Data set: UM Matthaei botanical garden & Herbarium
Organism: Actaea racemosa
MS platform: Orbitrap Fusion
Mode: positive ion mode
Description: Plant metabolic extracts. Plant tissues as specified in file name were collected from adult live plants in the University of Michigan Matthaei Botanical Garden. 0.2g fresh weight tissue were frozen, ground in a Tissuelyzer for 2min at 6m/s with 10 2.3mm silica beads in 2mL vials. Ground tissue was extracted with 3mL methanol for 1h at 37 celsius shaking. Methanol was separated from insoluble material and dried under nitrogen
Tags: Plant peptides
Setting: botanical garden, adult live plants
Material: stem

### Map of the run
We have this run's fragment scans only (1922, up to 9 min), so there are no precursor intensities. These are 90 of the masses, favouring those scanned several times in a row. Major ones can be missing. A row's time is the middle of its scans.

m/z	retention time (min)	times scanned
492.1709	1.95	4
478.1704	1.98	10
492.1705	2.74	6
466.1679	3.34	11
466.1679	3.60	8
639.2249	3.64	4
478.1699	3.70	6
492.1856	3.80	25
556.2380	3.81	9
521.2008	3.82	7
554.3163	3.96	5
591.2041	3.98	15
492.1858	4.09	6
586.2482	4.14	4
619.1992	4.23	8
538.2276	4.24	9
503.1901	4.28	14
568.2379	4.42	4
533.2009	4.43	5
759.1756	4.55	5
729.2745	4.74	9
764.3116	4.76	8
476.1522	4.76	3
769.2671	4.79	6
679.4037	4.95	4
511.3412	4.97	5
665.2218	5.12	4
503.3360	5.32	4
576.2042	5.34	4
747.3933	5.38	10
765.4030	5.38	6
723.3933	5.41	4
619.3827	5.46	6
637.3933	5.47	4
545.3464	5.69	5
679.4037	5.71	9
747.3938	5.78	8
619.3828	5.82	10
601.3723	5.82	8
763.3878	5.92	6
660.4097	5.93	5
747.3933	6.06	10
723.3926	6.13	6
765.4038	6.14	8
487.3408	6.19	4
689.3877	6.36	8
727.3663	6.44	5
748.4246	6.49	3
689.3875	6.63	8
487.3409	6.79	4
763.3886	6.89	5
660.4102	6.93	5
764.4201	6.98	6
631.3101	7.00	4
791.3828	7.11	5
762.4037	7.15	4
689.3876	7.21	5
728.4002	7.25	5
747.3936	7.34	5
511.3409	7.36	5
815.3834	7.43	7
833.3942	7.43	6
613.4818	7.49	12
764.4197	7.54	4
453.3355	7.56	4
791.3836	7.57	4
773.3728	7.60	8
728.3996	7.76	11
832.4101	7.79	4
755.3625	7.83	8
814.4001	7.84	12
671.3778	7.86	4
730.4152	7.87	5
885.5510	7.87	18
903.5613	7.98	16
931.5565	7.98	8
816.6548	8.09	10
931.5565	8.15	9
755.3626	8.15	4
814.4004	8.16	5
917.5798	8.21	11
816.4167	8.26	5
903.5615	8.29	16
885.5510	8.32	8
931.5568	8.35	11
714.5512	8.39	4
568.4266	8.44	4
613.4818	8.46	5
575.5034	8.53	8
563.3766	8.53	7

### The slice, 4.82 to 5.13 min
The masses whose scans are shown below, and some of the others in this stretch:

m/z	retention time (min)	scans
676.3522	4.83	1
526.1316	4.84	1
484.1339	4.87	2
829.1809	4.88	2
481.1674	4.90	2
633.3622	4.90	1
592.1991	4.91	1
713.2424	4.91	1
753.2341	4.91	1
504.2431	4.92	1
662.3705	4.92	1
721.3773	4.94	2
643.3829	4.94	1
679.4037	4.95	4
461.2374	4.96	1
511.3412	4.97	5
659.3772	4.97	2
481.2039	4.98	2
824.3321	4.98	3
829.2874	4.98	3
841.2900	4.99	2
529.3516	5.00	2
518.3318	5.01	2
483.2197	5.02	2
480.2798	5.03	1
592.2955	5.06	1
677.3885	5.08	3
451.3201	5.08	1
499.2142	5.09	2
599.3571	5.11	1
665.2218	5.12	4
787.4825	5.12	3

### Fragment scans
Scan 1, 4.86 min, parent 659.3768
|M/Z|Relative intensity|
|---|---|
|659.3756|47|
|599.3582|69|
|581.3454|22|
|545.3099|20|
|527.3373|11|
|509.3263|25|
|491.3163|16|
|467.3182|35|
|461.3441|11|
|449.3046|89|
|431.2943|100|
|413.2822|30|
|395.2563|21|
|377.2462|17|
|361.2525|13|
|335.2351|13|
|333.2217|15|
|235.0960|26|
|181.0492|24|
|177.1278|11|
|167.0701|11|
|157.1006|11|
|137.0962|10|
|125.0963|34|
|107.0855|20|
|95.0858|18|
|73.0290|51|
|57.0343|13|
Tentative composition C37H55O10+. This ion alone may not settle the call.
Peak formulas, by exact mass:
- 57.0343 = C3H5O+
- 73.0290 = C3H5O2+
- 95.0858 = C7H11+
- 107.0855 = C8H11+
- 137.0962 = C9H13O+
- 157.1006 = C12H13+
- 167.0701 = C9H11O3+
- 177.1278 = C12H17O+
- 181.0492 = C9H9O4+
- 235.0960 = C13H15O4+
- 333.2217 = C24H29O+
- 361.2525 = C26H33O+
- 377.2462 = C26H33O2+
- 431.2943 = C30H39O2+
- 449.3046 = C30H41O3+
- 461.3441 = C32H45O2+
- 467.3182 = C30H43O4+
- 491.3163 = C32H43O4+
- 509.3263 = C32H45O5+
- 527.3373 = C32H47O6+
- 545.3099 = C31H45O8+
- 581.3454 = C35H49O7+ loss of C2H6O3
- 599.3582 = C35H51O8+ loss of C2H4O2
- 659.3756 = precursor

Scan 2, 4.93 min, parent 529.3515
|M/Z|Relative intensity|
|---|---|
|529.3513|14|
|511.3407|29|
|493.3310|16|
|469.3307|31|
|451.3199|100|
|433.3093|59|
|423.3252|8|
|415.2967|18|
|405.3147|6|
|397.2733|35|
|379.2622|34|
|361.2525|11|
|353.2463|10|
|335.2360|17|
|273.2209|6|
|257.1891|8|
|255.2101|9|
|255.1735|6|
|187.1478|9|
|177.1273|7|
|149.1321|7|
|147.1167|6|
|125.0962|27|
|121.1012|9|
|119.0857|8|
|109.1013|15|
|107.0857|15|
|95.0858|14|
The ion is C32H49O6+.
Peak formulas, by exact mass:
- 95.0858 = C7H11+
- 107.0857 = C8H11+
- 109.1013 = C8H13+
- 119.0857 = C9H11+
- 147.1167 = C11H15+
- 149.1321 = C11H17+
- 177.1273 = C12H17O+
- 187.1478 = C14H19+
- 255.1735 = C18H23O+
- 255.2101 = C19H27+
- 257.1891 = C18H25O+
- 273.2209 = C19H29O+
- 335.2360 = C24H31O+
- 353.2463 = C24H33O2+
- 379.2622 = C26H35O2+
- 397.2733 = C26H37O3+
- 405.3147 = C29H41O+
- 423.3252 = C29H43O2+
- 433.3093 = C30H41O2+
- 451.3199 = C30H43O3+ loss of C2H6O3
- 469.3307 = C30H45O4+ loss of C2H4O2
- 493.3310 = C32H45O4+ loss of 2 H2O
- 511.3407 = C32H47O5+ loss of H2O
- 529.3513 = precursor

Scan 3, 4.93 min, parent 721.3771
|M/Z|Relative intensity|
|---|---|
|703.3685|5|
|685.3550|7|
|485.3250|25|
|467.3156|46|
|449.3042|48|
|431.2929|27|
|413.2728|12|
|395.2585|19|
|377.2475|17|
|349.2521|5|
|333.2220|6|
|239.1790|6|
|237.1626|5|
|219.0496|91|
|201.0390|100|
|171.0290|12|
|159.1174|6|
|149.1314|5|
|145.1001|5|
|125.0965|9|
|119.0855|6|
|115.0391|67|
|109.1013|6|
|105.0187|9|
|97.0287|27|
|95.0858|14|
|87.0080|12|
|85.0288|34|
Tentative composition C38H57O13+.
Peak formulas, by exact mass:
- 85.0288 = C4H5O2+
- 87.0080 = C3H3O3+
- 95.0858 = C7H11+
- 97.0287 = C5H5O2+
- 105.0187 = C3H5O4+
- 109.1013 = C8H13+
- 115.0391 = C5H7O3+
- 119.0855 = C9H11+
- 159.1174 = C12H15+
- 171.0290 = C7H7O5+
- 201.0390 = C8H9O6+
- 219.0496 = C8H11O7+
- 239.1790 = C18H23+
- 333.2220 = C24H29O+
- 349.2521 = C25H33O+
- 377.2475 = C26H33O2+
- 395.2585 = C26H35O3+
- 413.2728 = C19H41O9+
- 431.2929 = C30H39O2+
- 449.3042 = C30H41O3+
- 467.3156 = C30H43O4+
- 485.3250 = C30H45O5+
- 703.3685 = C38H55O12+ loss of H2O

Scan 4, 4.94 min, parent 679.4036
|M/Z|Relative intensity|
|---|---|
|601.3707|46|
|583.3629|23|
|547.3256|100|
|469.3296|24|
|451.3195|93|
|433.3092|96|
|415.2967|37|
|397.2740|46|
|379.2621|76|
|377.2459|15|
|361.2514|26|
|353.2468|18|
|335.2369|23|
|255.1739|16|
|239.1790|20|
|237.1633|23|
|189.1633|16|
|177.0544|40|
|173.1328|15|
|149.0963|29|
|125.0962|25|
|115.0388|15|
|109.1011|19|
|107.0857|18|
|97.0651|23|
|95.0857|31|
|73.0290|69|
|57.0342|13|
Likely formula C37H58O11 ([M+H]+, ion C37H59O11+). Class: Steroids and steroid derivatives.
Peak formulas, by exact mass:
- 57.0342 = C3H5O+
- 73.0290 = C3H5O2+
- 95.0857 = C7H11+
- 97.0651 = C6H9O+
- 107.0857 = C8H11+
- 109.1011 = C8H13+
- 115.0388 = C5H7O3+
- 149.0963 = C10H13O+
- 173.1328 = C13H17+
- 177.0544 = C10H9O3+
- 189.1633 = C14H21+
- 237.1633 = C18H21+
- 239.1790 = C18H23+
- 255.1739 = C18H23O+
- 335.2369 = C24H31O+
- 353.2468 = C24H33O2+
- 361.2514 = C26H33O+
- 379.2621 = C26H35O2+
- 397.2740 = C26H37O3+
- 451.3195 = C30H43O3+
- 469.3296 = C30H45O4+
- 547.3256 = C31H47O8+
- 583.3629 = C35H51O7+

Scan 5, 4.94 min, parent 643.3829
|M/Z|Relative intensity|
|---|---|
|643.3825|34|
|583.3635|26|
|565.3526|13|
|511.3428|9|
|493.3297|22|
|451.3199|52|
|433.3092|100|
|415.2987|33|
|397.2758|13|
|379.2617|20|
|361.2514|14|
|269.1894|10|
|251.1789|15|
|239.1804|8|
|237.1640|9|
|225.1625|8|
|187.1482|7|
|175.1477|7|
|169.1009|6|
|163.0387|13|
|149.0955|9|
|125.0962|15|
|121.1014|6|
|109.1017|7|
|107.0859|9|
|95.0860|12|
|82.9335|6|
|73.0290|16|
Appears at about the same time as scan 4, and together they fit one molecule, C37H58O11, as [M+H]+ there and [M+H-2H2O]+ here. The ion is then C37H55O9+.
Peak formulas, by exact mass:
- 73.0290 = C3H5O2+
- 95.0860 = C7H11+
- 107.0859 = C8H11+
- 109.1017 = C8H13+
- 149.0955 = C10H13O+
- 163.0387 = C9H7O3+
- 169.1009 = C13H13+
- 175.1477 = C13H19+
- 187.1482 = C14H19+
- 237.1640 = C18H21+
- 239.1804 = C18H23+
- 251.1789 = C19H23+
- 269.1894 = C19H25O+
- 361.2514 = C26H33O+
- 379.2617 = C26H35O2+
- 397.2758 = C26H37O3+
- 415.2987 = C30H39O+
- 433.3092 = C30H41O2+
- 451.3199 = C30H43O3+
- 493.3297 = C32H45O4+
- 511.3428 = C32H47O5+
- 565.3526 = C35H49O6+ loss of C2H6O3
- 583.3635 = C35H51O7+ loss of C2H4O2
- 643.3825 = precursor

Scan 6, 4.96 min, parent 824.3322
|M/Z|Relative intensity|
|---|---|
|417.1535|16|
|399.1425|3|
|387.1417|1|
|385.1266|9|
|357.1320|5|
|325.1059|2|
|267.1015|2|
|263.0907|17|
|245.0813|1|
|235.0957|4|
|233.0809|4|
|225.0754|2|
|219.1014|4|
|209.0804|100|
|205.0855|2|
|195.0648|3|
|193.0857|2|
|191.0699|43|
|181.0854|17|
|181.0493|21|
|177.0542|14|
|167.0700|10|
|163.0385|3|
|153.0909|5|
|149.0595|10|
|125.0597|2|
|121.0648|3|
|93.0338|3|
Likely formula C39H50O18 ([M+NH4]+, ion C39H54NO18+). Class: Lignan glycosides.
Peak formulas, by exact mass:
- 149.0595 = C9H9O2+
- 153.0909 = C9H13O2+
- 167.0700 = C9H11O3+
- 177.0542 = C10H9O3+
- 181.0493 = C9H9O4+
- 181.0854 = C10H13O3+
- 191.0699 = C11H11O3+
- 209.0804 = C11H13O4+
- 219.1014 = C13H15O3+
- 263.0907 = C14H15O5+
- 357.1320 = C20H21O6+
- 385.1266 = C21H21O7+
- 417.1535 = C22H25O8+
Chance of each structure for C39H50O18 [M+NH4]+:
- COc1cc(C2OCC3C(c4cc(OC)c(OC(CO)C(O)c5cc(OC)c(OC6OC(CO)C(O)C(O)C6O)c(OC)c5)c(OC)c4)OCC23)cc(OC)c1O: 0.09
- COc1cc(C(O)C(CO)Oc2c(OC)cc(C3OCC4C(c5cc(OC)c(OC6OC(CO)C(O)C(O)C6O)c(OC)c5)OCC34)cc2OC)cc(OC)c1O: 0.07
- other: 0.84

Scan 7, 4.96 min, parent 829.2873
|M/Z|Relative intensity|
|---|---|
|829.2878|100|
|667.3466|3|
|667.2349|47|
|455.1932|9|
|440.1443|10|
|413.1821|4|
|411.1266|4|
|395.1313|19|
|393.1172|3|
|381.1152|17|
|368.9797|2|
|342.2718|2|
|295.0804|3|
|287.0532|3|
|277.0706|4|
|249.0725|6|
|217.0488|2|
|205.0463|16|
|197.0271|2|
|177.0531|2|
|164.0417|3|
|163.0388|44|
Appears at about the same time as scan 6, and the two masses fit one molecule, C39H50O18, as [M+NH4]+ there and [M+Na]+ here. That would make the ion C39H50NaO18+.
Peak formulas, by exact mass:
- 163.0388 = C9H7O3+
- 177.0531 = C8H10NaO3+
- 205.0463 = C9H10NaO4+
- 217.0488 = C12H9O4+
- 249.0725 = C11H14NaO5+
- 277.0706 = C14H13O6+
- 287.0532 = C13H12NaO6+
- 381.1152 = C16H22NaO9+
- 395.1313 = C17H24NaO9+
- 411.1266 = C17H24NaO10+
- 413.1821 = C20H29O9+
- 440.1443 = C22H25NaO8+•
- 455.1932 = C22H31O10+
- 667.2349 = C33H40NaO13+
- 829.2878 = precursor
Chance of each structure for C39H50O18 [M+Na]+:
- COc1cc(C2OCC3C(c4cc(OC)c(OC(CO)C(O)c5cc(OC)c(OC6OC(CO)C(O)C(O)C6O)c(OC)c5)c(OC)c4)OCC23)cc(OC)c1O: 0.29
- COc1cc(C(O)C(CO)Oc2c(OC)cc(C3OCC4C(c5cc(OC)c(OC6OC(CO)C(O)C(O)C6O)c(OC)c5)OCC34)cc2OC)cc(OC)c1O: 0.07
- COc1cc(C2OCC3C(c4cc(OC)c(OC(CO)C(O)c5ccc(OC)c(OC6OC(CO)C(O)C(O)C6O)c5OC)c(OC)c4)OCC23)cc(OC)c1O (in silico): 0.03
- other: 0.61

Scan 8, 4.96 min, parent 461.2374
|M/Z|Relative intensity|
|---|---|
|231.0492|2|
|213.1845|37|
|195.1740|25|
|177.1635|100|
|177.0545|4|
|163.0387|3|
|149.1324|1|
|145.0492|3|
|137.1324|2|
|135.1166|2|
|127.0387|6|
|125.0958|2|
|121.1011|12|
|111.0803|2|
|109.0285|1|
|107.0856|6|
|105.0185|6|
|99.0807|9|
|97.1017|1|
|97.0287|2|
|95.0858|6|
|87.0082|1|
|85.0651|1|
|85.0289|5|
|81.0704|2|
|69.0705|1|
The ion is C22H37O10+.
Peak formulas, by exact mass:
- 85.0289 = C4H5O2+
- 95.0858 = C7H11+
- 99.0807 = C6H11O+
- 105.0185 = C3H5O4+
- 107.0856 = C8H11+
- 127.0387 = C6H7O3+
- 177.1635 = C13H21+
- 195.1740 = C13H23O+
- 213.1845 = C13H25O2+

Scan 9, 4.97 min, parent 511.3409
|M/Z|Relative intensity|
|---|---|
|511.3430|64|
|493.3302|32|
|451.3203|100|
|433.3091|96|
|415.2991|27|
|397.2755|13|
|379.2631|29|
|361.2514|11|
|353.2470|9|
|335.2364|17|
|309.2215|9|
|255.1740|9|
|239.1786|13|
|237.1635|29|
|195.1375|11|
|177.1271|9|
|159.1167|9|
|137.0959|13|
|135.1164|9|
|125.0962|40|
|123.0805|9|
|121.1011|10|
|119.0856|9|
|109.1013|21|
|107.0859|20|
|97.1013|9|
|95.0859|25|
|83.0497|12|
The ion is C32H47O5+.
Peak formulas, by exact mass:
- 83.0497 = C5H7O+
- 95.0859 = C7H11+
- 97.1013 = C7H13+
- 107.0859 = C8H11+
- 109.1013 = C8H13+
- 119.0856 = C9H11+
- 123.0805 = C8H11O+
- 135.1164 = C10H15+
- 137.0959 = C9H13O+
- 159.1167 = C12H15+
- 177.1271 = C12H17O+
- 195.1375 = C12H19O2+
- 237.1635 = C18H21+
- 239.1786 = C18H23+
- 255.1740 = C18H23O+
- 309.2215 = C22H29O+
- 335.2364 = C24H31O+
- 353.2470 = C24H33O2+
- 361.2514 = C26H33O+
- 379.2631 = C26H35O2+
- 397.2755 = C26H37O3+
- 415.2991 = C30H39O+
- 433.3091 = C30H41O2+ loss of C2H6O3
- 451.3203 = C30H43O3+ loss of C2H4O2
- 493.3302 = C32H45O4+ loss of H2O
- 511.3430 = precursor

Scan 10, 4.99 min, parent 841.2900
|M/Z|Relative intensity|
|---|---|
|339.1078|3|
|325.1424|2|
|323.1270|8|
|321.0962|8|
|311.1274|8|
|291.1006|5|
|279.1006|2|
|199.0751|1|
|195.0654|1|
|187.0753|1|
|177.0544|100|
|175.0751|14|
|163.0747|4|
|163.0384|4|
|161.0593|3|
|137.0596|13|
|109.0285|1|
The ion is C42H49O18+.
Peak formulas, by exact mass:
- 137.0596 = C8H9O2+
- 175.0751 = C11H11O2+
- 177.0544 = C10H9O3+
- 291.1006 = C19H15O3+
- 311.1274 = C19H19O4+
- 321.0962 = C16H17O7+
- 323.1270 = C20H19O4+

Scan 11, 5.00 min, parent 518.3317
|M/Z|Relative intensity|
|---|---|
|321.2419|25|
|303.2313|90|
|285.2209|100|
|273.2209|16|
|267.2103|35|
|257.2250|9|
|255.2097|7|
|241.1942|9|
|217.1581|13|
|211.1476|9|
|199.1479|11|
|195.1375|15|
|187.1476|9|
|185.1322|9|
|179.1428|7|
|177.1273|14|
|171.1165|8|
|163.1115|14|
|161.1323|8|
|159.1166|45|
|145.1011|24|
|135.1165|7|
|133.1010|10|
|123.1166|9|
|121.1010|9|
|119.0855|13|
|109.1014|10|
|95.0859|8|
Likely formula C26H44O9 ([M+NH4]+, ion C26H48NO9+). Class: Prenol lipids.
Peak formulas, by exact mass:
- 95.0859 = C7H11+
- 109.1014 = C8H13+
- 119.0855 = C9H11+
- 123.1166 = C9H15+
- 133.1010 = C10H13+
- 135.1165 = C10H15+
- 145.1011 = C11H13+
- 159.1166 = C12H15+
- 161.1323 = C12H17+
- 163.1115 = C11H15O+
- 171.1165 = C13H15+
- 177.1273 = C12H17O+
- 179.1428 = C12H19O+
- 185.1322 = C14H17+
- 187.1476 = C14H19+
- 195.1375 = C12H19O2+
- 199.1479 = C15H19+
- 211.1476 = C16H19+
- 217.1581 = C15H21O+
- 241.1942 = C18H25+
- 255.2097 = C19H27+
- 267.2103 = C20H27+
- 273.2209 = C19H29O+
- 321.2419 = C20H33O3+

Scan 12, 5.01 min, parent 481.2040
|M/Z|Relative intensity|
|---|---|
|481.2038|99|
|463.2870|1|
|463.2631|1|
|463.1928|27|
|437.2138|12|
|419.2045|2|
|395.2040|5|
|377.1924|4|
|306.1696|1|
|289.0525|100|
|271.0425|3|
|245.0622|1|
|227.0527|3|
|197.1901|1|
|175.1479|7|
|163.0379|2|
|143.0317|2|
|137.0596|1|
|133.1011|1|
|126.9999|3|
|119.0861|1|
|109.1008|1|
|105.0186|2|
Likely formula C22H34O10 ([M+Na]+, ion C22H34NaO10+).
Peak formulas, by exact mass:
- 175.1479 = C13H19+
- 289.0525 = C9H14NaO9+
- 377.1924 = C19H30NaO6+
- 395.2040 = C19H32NaO7+ loss of C3H2O3
- 437.2138 = C21H34NaO8+ loss of CO2
- 463.1928 = C22H32NaO9+ loss of H2O
- 481.2038 = precursor
Chance of each structure for C22H34O10 [M+Na]+:
- CC1=CC(O)CC(C)(C)C1C=CC(C)OC1OC(COC(=O)CC(=O)O)C(O)C(O)C1O (in silico): 0.10
- CC1=C(C=CC(C)O)C(C)(C)CC(OC2OC(COC(=O)CC(=O)O)C(O)C(O)C2O)C1 (in silico): 0.04
- other: 0.86

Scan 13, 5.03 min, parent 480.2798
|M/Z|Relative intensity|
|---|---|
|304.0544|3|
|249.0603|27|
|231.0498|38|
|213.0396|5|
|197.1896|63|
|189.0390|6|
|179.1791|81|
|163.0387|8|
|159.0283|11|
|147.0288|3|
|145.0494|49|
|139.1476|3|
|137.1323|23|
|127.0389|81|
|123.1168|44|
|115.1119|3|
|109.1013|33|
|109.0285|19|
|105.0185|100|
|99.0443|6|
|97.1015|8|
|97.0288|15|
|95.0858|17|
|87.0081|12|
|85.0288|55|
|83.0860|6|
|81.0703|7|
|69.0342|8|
Likely formula C22H38O10 ([M+NH4]+, ion C22H42NO10+).
Peak formulas, by exact mass:
- 69.0342 = C4H5O+
- 81.0703 = C6H9+
- 83.0860 = C6H11+
- 85.0288 = C4H5O2+
- 87.0081 = C3H3O3+
- 95.0858 = C7H11+
- 97.0288 = C5H5O2+
- 97.1015 = C7H13+
- 99.0443 = C5H7O2+
- 105.0185 = C3H5O4+
- 109.0285 = C6H5O2+
- 109.1013 = C8H13+
- 123.1168 = C9H15+
- 127.0389 = C6H7O3+
- 137.1323 = C10H17+
- 145.0494 = C6H9O4+
- 159.0283 = C6H7O5+
- 163.0387 = C9H7O3+
- 179.1791 = C13H23+
- 189.0390 = C7H9O6+
- 197.1896 = C13H25O+
- 213.0396 = C9H9O6+
- 231.0498 = C9H11O7+
- 249.0603 = C9H13O8+

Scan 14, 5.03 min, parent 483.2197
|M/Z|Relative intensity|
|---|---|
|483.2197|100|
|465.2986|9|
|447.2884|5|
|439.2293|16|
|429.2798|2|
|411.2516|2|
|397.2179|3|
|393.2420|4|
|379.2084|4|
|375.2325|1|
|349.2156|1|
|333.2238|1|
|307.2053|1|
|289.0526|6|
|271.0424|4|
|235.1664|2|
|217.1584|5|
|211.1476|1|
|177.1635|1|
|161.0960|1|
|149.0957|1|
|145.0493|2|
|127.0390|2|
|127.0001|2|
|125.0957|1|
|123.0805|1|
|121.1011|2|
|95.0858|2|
Precursor loses CO2 to 439.2293. Fragments with one fitting formula: 127.0390 C6H7O3+, 95.0858 C7H11+.

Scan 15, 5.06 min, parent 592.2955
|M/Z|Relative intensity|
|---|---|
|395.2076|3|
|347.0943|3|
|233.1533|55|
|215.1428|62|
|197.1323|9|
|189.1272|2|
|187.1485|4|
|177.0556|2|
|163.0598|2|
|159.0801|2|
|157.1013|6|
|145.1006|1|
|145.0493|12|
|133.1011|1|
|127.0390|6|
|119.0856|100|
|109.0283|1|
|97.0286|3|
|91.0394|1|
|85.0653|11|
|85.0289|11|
Likely formula C27H42O13 ([M+NH4]+, ion C27H46NO13+).
Peak formulas, by exact mass:
- 85.0289 = C4H5O2+
- 85.0653 = C5H9O+
- 119.0856 = C9H11+
- 127.0390 = C6H7O3+
- 145.0493 = C6H9O4+
- 157.1013 = C12H13+
- 187.1485 = C14H19+
- 197.1323 = C15H17+
- 215.1428 = C15H19O+
- 233.1533 = C15H21O2+

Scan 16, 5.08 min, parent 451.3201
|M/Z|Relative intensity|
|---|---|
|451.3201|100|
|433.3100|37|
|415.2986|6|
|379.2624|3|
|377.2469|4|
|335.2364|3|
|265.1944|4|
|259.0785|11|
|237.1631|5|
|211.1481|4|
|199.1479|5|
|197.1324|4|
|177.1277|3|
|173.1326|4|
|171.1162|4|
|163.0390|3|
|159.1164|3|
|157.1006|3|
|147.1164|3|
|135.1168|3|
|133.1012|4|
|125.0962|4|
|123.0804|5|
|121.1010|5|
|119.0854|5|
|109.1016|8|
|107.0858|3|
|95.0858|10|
The ion is C30H43O3+.
Peak formulas, by exact mass:
- 95.0858 = C7H11+
- 107.0858 = C8H11+
- 109.1016 = C8H13+
- 119.0854 = C9H11+
- 123.0804 = C8H11O+
- 133.1012 = C10H13+
- 135.1168 = C10H15+
- 147.1164 = C11H15+
- 157.1006 = C12H13+
- 159.1164 = C12H15+
- 163.0390 = C9H7O3+
- 171.1162 = C13H15+
- 173.1326 = C13H17+
- 177.1277 = C12H17O+
- 197.1324 = C15H17+
- 199.1479 = C15H19+
- 211.1481 = C16H19+
- 237.1631 = C18H21+
- 265.1944 = C20H25+
- 335.2364 = C24H31O+
- 377.2469 = C26H33O2+ loss of C4H10O
- 379.2624 = C26H35O2+ loss of C4H8O
- 415.2986 = C30H39O+ loss of 2 H2O
- 433.3100 = C30H41O2+ loss of H2O
- 451.3201 = precursor

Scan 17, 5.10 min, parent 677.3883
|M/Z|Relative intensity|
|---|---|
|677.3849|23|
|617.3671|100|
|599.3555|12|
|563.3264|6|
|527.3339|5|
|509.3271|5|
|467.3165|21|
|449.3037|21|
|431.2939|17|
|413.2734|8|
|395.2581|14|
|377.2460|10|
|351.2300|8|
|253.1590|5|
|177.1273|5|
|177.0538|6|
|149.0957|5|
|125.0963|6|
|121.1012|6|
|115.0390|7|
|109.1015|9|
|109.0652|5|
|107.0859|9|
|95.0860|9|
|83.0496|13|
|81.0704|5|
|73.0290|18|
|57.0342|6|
Likely formula C37H56O11 ([M+H]+, ion C37H57O11+).
Peak formulas, by exact mass:
- 57.0342 = C3H5O+
- 73.0290 = C3H5O2+
- 81.0704 = C6H9+
- 83.0496 = C5H7O+
- 95.0860 = C7H11+
- 107.0859 = C8H11+
- 109.0652 = C7H9O+
- 109.1015 = C8H13+
- 115.0390 = C5H7O3+
- 149.0957 = C10H13O+
- 177.0538 = C10H9O3+
- 177.1273 = C12H17O+
- 253.1590 = C18H21O+
- 377.2460 = C26H33O2+
- 395.2581 = C26H35O3+
- 413.2734 = C19H41O9+
- 449.3037 = C30H41O3+
- 467.3165 = C30H43O4+
- 509.3271 = C32H45O5+
- 599.3555 = C35H51O8+ loss of C2H6O3
- 617.3671 = C35H53O9+ loss of C2H4O2
- 677.3849 = precursor

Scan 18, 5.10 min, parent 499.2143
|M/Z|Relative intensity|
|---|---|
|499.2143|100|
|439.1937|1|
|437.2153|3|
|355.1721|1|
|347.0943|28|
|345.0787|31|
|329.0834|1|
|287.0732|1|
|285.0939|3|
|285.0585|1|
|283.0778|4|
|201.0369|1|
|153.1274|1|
Likely formula C22H36O11 ([M+Na]+, ion C22H36NaO11+).
Peak formulas, by exact mass:
- 283.0778 = C11H16NaO7+
- 285.0939 = C11H18NaO7+
- 287.0732 = C10H16NaO8+
- 345.0787 = C12H18NaO10+
- 347.0943 = C12H20NaO10+
- 437.2153 = C21H34NaO8+ loss of CH2O3
- 499.2143 = precursor
Chance of each structure for C22H36O11 [M+Na]+:
- C=CC(C)(CCC=C(C)CO)OC1OC(COC(=O)CC(C)(O)CC(=O)O)C(O)C(O)C1O (in silico): 0.14
- other: 0.86

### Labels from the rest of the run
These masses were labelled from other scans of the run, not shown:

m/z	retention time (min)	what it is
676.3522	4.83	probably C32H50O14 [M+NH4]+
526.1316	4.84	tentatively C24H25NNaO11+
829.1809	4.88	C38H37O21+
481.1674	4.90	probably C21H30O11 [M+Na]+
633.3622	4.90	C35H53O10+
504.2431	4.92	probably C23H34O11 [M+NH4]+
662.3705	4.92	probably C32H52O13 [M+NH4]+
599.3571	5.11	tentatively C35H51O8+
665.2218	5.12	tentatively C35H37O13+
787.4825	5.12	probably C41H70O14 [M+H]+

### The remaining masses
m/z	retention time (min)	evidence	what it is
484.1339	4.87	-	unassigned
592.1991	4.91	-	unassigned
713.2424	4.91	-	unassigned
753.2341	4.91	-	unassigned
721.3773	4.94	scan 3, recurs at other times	tentatively C38H57O13+ (perhaps background, or a peak's tail)
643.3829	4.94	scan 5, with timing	probably [M+H-2H2O]+ of the molecule that gives 679.4037 (C37H58O11)
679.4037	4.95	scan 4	probably C37H58O11 [M+H]+
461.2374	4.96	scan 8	C22H37O10+
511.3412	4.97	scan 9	C32H47O5+
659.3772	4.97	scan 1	tentatively C37H55O10+
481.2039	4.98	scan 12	probably C22H34O10 [M+Na]+
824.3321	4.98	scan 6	probably C39H50O18 [M+NH4]+
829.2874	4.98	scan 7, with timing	probably [M+Na]+ of the molecule that gives 824.3321 (C39H50O18)
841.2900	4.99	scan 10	C42H49O18+
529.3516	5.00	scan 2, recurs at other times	C32H49O6+ (perhaps background, or a peak's tail)
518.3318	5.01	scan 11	probably C26H44O9 [M+NH4]+
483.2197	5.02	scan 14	unassigned
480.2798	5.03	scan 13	probably C22H38O10 [M+NH4]+
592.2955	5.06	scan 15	probably C27H42O13 [M+NH4]+
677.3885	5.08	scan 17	probably C37H56O11 [M+H]+
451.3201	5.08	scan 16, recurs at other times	C30H43O3+ (perhaps background, or a peak's tail)
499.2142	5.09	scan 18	probably C22H36O11 [M+Na]+

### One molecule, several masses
- At 4.95 min, 2 masses probably come from one molecule, C37H58O11: 679.4037 [M+H]+ and 643.3829 [M+H-2H2O]+.
- At 4.98 min, 2 masses probably come from one molecule, C39H50O18: 824.3321 [M+NH4]+ and 829.2874 [M+Na]+.